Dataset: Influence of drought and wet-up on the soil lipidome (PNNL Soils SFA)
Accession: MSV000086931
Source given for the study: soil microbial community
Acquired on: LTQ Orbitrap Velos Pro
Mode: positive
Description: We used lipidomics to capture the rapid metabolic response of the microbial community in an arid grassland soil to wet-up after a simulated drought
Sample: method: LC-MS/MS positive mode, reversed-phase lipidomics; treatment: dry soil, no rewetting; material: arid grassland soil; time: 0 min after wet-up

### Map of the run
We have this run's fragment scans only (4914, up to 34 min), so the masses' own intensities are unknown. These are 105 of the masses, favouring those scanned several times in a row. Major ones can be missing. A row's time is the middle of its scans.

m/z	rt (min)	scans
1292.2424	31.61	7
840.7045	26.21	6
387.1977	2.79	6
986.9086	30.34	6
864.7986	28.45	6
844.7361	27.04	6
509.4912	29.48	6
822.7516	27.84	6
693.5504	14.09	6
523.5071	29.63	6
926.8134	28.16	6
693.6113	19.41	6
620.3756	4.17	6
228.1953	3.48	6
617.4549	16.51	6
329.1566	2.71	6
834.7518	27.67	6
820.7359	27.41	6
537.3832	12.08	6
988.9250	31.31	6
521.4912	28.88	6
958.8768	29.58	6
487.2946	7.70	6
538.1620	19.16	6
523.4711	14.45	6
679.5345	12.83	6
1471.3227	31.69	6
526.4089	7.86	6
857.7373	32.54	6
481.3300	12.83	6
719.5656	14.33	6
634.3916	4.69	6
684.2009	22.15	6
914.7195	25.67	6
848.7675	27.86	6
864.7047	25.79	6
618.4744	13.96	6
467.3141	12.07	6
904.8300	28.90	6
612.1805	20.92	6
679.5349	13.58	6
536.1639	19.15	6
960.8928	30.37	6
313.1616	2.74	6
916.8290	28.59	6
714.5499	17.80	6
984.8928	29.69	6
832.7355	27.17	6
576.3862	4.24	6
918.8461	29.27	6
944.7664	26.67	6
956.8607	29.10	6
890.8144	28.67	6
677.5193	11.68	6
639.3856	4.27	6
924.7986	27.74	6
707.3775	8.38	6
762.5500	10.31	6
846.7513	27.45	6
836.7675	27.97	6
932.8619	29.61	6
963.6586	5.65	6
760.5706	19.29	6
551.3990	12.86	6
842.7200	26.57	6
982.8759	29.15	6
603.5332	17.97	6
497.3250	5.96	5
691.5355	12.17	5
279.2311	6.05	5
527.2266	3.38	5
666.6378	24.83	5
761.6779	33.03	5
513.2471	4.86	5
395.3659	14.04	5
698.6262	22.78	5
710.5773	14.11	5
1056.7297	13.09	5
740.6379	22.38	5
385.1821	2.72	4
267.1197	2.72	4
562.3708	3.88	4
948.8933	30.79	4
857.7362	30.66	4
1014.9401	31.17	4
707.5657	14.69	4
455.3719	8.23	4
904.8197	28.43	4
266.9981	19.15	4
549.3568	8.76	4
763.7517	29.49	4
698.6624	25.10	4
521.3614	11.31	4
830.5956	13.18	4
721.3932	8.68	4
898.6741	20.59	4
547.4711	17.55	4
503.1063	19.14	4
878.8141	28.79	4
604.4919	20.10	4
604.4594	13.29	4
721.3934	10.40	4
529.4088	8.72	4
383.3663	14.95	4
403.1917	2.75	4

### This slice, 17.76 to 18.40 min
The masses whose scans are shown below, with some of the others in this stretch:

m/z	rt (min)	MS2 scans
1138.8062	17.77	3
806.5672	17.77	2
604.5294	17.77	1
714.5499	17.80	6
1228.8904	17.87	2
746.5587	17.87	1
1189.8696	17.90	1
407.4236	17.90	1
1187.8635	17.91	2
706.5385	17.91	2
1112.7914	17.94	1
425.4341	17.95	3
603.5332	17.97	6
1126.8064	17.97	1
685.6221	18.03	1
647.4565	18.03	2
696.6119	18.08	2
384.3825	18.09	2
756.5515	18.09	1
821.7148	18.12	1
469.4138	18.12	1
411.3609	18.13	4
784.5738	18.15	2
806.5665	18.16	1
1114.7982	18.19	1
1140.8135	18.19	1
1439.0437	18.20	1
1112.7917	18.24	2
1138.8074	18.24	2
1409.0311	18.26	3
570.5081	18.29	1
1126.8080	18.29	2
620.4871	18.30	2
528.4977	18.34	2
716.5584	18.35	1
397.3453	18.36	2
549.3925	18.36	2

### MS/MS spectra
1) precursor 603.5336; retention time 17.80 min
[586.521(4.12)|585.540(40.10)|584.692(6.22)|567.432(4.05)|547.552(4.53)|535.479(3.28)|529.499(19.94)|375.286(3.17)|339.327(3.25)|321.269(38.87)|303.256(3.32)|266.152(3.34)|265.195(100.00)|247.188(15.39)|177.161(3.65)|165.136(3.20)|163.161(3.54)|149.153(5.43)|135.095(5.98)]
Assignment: Tentative composition C39H71O4+.
Peak formulas, by exact mass:
529.499 C36H65O2+ (C3H6O2 lost)
265.195 C20H25+

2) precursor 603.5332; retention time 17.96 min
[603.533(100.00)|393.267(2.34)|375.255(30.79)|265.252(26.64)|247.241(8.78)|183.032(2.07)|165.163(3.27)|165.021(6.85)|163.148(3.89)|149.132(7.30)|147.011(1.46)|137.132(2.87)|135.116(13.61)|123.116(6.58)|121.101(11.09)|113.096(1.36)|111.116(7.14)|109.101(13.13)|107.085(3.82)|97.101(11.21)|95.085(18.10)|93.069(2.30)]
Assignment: Tentative composition C39H71O4+.
Peak formulas, by exact mass:
603.533 C39H71O4+ (precursor)
265.252 C18H33O+
247.241 C18H31+
165.163 C12H21+
163.148 C12H19+
149.132 C11H17+
137.132 C10H17+
135.116 C10H15+
123.116 C9H15+
121.101 C9H13+
113.096 C7H13O+
111.116 C8H15+
109.101 C8H13+
107.085 C8H11+
97.101 C7H13+
95.085 C7H11+
93.069 C7H9+

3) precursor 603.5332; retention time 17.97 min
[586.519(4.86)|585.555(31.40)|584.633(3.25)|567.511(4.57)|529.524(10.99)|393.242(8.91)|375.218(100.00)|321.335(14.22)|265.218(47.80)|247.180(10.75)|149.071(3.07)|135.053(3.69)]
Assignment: Tentative composition C39H71O4+. This scan alone may not settle the call. Some main peaks are unassigned, so the spectrum may be mixed.

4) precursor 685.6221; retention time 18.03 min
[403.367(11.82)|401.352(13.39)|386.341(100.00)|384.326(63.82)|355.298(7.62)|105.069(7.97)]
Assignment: Tentative composition C44H81N2O3+.
Possible structures for C44H80N2O3 [M+H]+ (probability):
CCCCCCCCCCCCCCCCCC(=O)NCc1cccc(CNC(=O)CCCCCCCCCCC(O)CCCCCC)c1: 0.15
CCCCCCCCCCCCCCCCCC(=O)NCc1ccc(CNC(=O)CCCCCCCCCCC(O)CCCCCC)cc1 (in silico): 0.04
other: 0.81
Peak formulas, by exact mass:
403.367 C26H47N2O+
401.352 C26H45N2O+
386.341 C26H44NO+
384.326 C26H42NO+
355.298 C25H39O+
105.069 C8H9+

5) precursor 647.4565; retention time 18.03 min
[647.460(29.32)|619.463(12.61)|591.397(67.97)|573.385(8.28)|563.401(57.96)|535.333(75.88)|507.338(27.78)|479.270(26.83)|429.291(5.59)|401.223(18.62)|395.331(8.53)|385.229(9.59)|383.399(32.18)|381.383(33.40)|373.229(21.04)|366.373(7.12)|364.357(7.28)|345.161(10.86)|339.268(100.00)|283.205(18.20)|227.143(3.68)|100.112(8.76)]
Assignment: Tentative composition C42H64O3P+. Likely class: Benzene and substituted derivatives.
Possible structures for C42H63O3P [M+H]+ (probability):
Irgafos 168, CC(C)(C)c1ccc(OP(Oc2ccc(C(C)(C)C)cc2C(C)(C)C)Oc2ccc(C(C)(C)C)cc2C(C)(C)C)c(C(C)(C)C)c1: 0.24
tris(3,5-ditert-butylphenyl) phosphite, CC(C)(C)c1cc(OP(Oc2cc(C(C)(C)C)cc(C(C)(C)C)c2)Oc2cc(C(C)(C)C)cc(C(C)(C)C)c2)cc(C(C)(C)C)c1: 0.04
other: 0.72
Peak formulas, by exact mass:
647.460 C42H64O3P+ (precursor)
591.397 C38H56O3P+ (C4H8 lost)
535.333 C34H48O3P+ (C8H16 lost)
479.270 C30H40O3P+ (C12H24 lost)
401.223 C24H34O3P+
345.161 C20H26O3P+

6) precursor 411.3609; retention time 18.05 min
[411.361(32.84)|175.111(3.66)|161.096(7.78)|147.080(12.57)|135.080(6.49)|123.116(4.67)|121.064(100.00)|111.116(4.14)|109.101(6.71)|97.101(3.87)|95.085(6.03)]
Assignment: The ion is C29H47O+.
Peak formulas, by exact mass:
411.361 C29H47O+ (precursor)
161.096 C11H13O+
147.080 C10H11O+
135.080 C9H11O+
123.116 C9H15+
121.064 C8H9O+
111.116 C8H15+
109.101 C8H13+
95.085 C7H11+

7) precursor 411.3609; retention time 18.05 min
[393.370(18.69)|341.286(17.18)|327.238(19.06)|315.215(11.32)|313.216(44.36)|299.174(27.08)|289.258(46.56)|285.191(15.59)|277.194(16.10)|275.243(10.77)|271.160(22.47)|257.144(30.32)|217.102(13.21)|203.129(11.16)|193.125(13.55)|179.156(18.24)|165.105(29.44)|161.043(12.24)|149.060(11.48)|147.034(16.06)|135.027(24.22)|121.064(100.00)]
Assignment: The ion is C29H47O+. This scan alone may not settle the call. Some main peaks are unassigned, so the spectrum may be mixed.

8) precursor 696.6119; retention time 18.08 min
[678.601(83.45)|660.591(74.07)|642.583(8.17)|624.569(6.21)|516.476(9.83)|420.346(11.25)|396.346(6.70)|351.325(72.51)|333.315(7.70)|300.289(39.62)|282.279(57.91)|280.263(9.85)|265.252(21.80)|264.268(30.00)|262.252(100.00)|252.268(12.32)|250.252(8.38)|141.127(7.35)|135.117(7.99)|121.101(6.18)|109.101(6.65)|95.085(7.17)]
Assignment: A weak lead: Cer 42:2;O5, C42H81NO6, [M+H]+.
Peak formulas, by exact mass:
678.601 C42H80NO5+ (H2O lost)
660.591 C42H78NO4+ (2 H2O lost)
642.583 C42H76NO3+ (3 H2O lost)
624.569 C42H74NO2+
396.346 C24H46NO3+
351.325 C23H43O2+
333.315 C23H41O+
300.289 C18H38NO2+
282.279 C18H36NO+
280.263 C18H34NO+
265.252 C18H33O+
264.268 C18H34N+
262.252 C18H32N+
252.268 C17H34N+
250.252 C17H32N+
141.127 C9H17O+
135.117 C10H15+
121.101 C9H13+
109.101 C8H13+
95.085 C7H11+

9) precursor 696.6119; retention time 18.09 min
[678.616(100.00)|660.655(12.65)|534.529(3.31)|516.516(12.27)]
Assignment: The ion is C42H82NO6+. This scan alone may not settle the call. Some main peaks are unassigned, so the spectrum may be mixed.

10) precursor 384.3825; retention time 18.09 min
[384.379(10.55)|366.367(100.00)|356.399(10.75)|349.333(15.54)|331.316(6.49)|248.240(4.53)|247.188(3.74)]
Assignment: Tentative composition C24H50NO2+.

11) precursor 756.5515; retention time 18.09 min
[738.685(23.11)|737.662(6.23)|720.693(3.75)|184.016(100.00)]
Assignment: A weak lead: PC 34:3, C42H78NO8P, [M+H]+. This scan alone may not settle the call.
Peak formulas, by exact mass:
184.016 C7H7NO3P+

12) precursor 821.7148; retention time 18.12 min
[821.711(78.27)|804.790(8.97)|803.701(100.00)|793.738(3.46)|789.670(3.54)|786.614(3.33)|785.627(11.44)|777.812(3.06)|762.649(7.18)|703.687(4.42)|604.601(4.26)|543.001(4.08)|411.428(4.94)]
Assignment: Tentative composition C58H93O2+. Another ion of the same compound would help confirm this.
Peak formulas, by exact mass:
821.711 C58H93O2+ (precursor)
803.701 C58H91O+ (H2O lost)

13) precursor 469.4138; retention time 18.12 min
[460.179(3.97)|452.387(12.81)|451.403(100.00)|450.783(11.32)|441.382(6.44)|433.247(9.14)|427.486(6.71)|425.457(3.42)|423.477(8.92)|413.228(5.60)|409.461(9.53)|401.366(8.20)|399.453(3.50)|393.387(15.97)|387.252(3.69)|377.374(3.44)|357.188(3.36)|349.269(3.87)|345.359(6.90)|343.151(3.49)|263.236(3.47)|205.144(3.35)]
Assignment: The ion is C31H53N2O+.
Possible structures for C31H52N2O [M+H]+ (probability):
CC(C)CCCC(C)CCCC(C)CCCC(C)(O)C#CCN1CCCCC1c1cccnc1: 0.19
other: 0.81
Peak formulas, by exact mass:
452.387 C31H50NO+ (NH3 lost)
451.403 C31H51N2+ (H2O lost)
441.382 C29H49N2O+ (C2H4 lost)

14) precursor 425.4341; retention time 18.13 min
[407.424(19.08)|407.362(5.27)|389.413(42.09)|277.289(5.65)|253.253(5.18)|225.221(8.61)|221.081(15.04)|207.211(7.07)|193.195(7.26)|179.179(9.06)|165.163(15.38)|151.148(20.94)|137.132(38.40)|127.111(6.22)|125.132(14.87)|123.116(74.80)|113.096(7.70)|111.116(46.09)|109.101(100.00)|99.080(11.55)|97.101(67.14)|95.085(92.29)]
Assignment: C28H57O2+; most likely C28H56O2 as [M+H]+. No structure assigned. Likely class: Fatty Acyls.
Peak formulas, by exact mass:
407.424 C28H55O+ (H2O lost)
389.413 C28H53+ (2 H2O lost)
253.253 C17H33O+ (C11H24O lost)
225.221 C15H29O+
207.211 C15H27+
193.195 C14H25+
179.179 C13H23+
165.163 C12H21+
151.148 C11H19+
137.132 C10H17+
127.111 C8H15O+
125.132 C9H17+
123.116 C9H15+
113.096 C7H13O+
111.116 C8H15+
109.101 C8H13+
99.080 C6H11O+
97.101 C7H13+
95.085 C7H11+

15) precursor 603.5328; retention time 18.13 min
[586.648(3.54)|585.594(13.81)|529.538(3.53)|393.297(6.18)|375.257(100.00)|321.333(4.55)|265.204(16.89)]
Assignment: Tentative composition C39H71O4+. Some main peaks are unassigned, so the spectrum may be mixed.

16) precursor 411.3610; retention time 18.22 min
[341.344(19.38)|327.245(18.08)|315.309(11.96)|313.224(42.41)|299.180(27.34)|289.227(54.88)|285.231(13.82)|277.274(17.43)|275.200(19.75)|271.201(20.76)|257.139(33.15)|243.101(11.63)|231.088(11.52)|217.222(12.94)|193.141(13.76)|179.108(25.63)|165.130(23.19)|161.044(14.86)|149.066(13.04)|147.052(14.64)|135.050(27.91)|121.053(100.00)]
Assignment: The ion is C29H47O+. This scan alone may not settle the call. Some main peaks are unassigned, so the spectrum may be mixed.

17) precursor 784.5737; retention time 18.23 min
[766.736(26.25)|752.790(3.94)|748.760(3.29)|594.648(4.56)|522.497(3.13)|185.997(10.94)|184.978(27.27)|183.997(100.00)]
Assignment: Tentative composition C44H81NO8P+. What was isolated is the M+2 isotope of that ion.

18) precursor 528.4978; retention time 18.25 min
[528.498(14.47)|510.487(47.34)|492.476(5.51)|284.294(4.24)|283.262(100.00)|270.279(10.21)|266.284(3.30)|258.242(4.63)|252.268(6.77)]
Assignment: A weak lead: Cer 32:0;O3, C32H65NO4, [M+H]+.
Peak formulas, by exact mass:
528.498 C32H66NO4+ (precursor)
510.487 C32H64NO3+ (H2O lost)
492.476 C32H62NO2+ (2 H2O lost)
284.294 C18H38NO+
283.262 C18H35O2+
270.279 C17H36NO+
258.242 C15H32NO2+
252.268 C17H34N+

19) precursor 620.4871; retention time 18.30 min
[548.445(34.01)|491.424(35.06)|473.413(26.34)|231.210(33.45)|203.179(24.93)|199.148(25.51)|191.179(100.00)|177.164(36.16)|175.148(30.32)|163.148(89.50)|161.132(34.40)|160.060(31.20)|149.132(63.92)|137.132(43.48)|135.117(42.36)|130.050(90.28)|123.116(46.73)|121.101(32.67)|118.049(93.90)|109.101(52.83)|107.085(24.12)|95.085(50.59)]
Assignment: C37H66NO6+; most likely C37H65NO6 as [M+H]+. No structure assigned.
Peak formulas, by exact mass:
548.445 C37H58NO2+
491.424 C35H55O+
473.413 C35H53+
231.210 C17H27+
203.179 C15H23+
199.148 C15H19+
191.179 C14H23+
177.164 C13H21+
175.148 C13H19+
163.148 C12H19+
161.132 C12H17+
160.060 C6H10NO4+
149.132 C11H17+
137.132 C10H17+
135.117 C10H15+
130.050 C5H8NO3+
123.116 C9H15+
121.101 C9H13+
118.049 C4H8NO3+
109.101 C8H13+
107.085 C8H11+
95.085 C7H11+

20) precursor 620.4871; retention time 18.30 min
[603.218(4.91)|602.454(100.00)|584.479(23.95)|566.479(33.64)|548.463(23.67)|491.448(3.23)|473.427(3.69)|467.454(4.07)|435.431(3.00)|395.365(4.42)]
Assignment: C37H66NO6+; most likely C37H65NO6 as [M+H]+. No structure assigned. This scan alone may not settle the call.
Peak formulas, by exact mass:
602.454 C37H62O6+•
566.479 C34H64NO5+ (C3H2O lost)
548.463 C34H62NO4+ (C3H4O2 lost)
395.365 C29H47+

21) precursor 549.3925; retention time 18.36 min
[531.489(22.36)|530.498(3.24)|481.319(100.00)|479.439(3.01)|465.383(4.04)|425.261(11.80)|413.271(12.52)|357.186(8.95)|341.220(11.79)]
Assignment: Tentative composition C36H53O4+. This scan alone may not settle the call. Some main peaks are unassigned, so the spectrum may be mixed.

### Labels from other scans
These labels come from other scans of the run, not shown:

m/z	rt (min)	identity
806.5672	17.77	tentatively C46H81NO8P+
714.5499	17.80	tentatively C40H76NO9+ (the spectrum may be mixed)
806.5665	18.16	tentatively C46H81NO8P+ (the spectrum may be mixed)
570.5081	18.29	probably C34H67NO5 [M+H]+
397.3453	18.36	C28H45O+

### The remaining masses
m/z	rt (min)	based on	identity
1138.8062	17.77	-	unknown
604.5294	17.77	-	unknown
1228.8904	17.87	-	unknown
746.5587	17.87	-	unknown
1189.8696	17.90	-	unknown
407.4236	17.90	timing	probably [M+H-H2O]+ of the molecule that gives 425.4341 (C28H56O2)
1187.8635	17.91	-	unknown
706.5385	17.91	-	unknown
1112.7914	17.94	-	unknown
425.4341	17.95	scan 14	probably C28H56O2 [M+H]+
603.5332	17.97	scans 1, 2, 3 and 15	tentatively C39H71O4+
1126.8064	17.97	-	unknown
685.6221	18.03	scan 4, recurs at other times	tentatively C44H81N2O3+ (perhaps background, or a peak's tail)
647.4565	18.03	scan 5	tentatively C42H64O3P+
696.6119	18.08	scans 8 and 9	tentatively Cer 42:2;O5, C42H81NO6 [M+H]+
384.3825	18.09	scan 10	tentatively C24H50NO2+
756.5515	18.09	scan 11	tentatively PC 34:3, C42H78NO8P [M+H]+
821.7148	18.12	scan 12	tentatively C58H93O2+
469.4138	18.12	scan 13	C31H53N2O+
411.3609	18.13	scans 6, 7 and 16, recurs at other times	C29H47O+ (perhaps background, or a peak's tail)
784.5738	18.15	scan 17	perhaps an isotope peak of C44H81NO8P+
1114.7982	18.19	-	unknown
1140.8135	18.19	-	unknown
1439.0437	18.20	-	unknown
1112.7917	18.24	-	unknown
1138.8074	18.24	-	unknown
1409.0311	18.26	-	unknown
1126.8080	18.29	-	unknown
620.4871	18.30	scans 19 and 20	probably C37H65NO6 [M+H]+
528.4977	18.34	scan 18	tentatively Cer 32:0;O3, C32H65NO4 [M+H]+
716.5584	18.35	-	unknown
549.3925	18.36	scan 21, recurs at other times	tentatively C36H53O4+ (the spectrum may be mixed) (perhaps background, or a peak's tail)

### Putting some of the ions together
- At 17.95 min, 2 masses probably come from one molecule, C28H56O2: 425.4341 [M+H]+ and 407.4236 [M+H-H2O]+.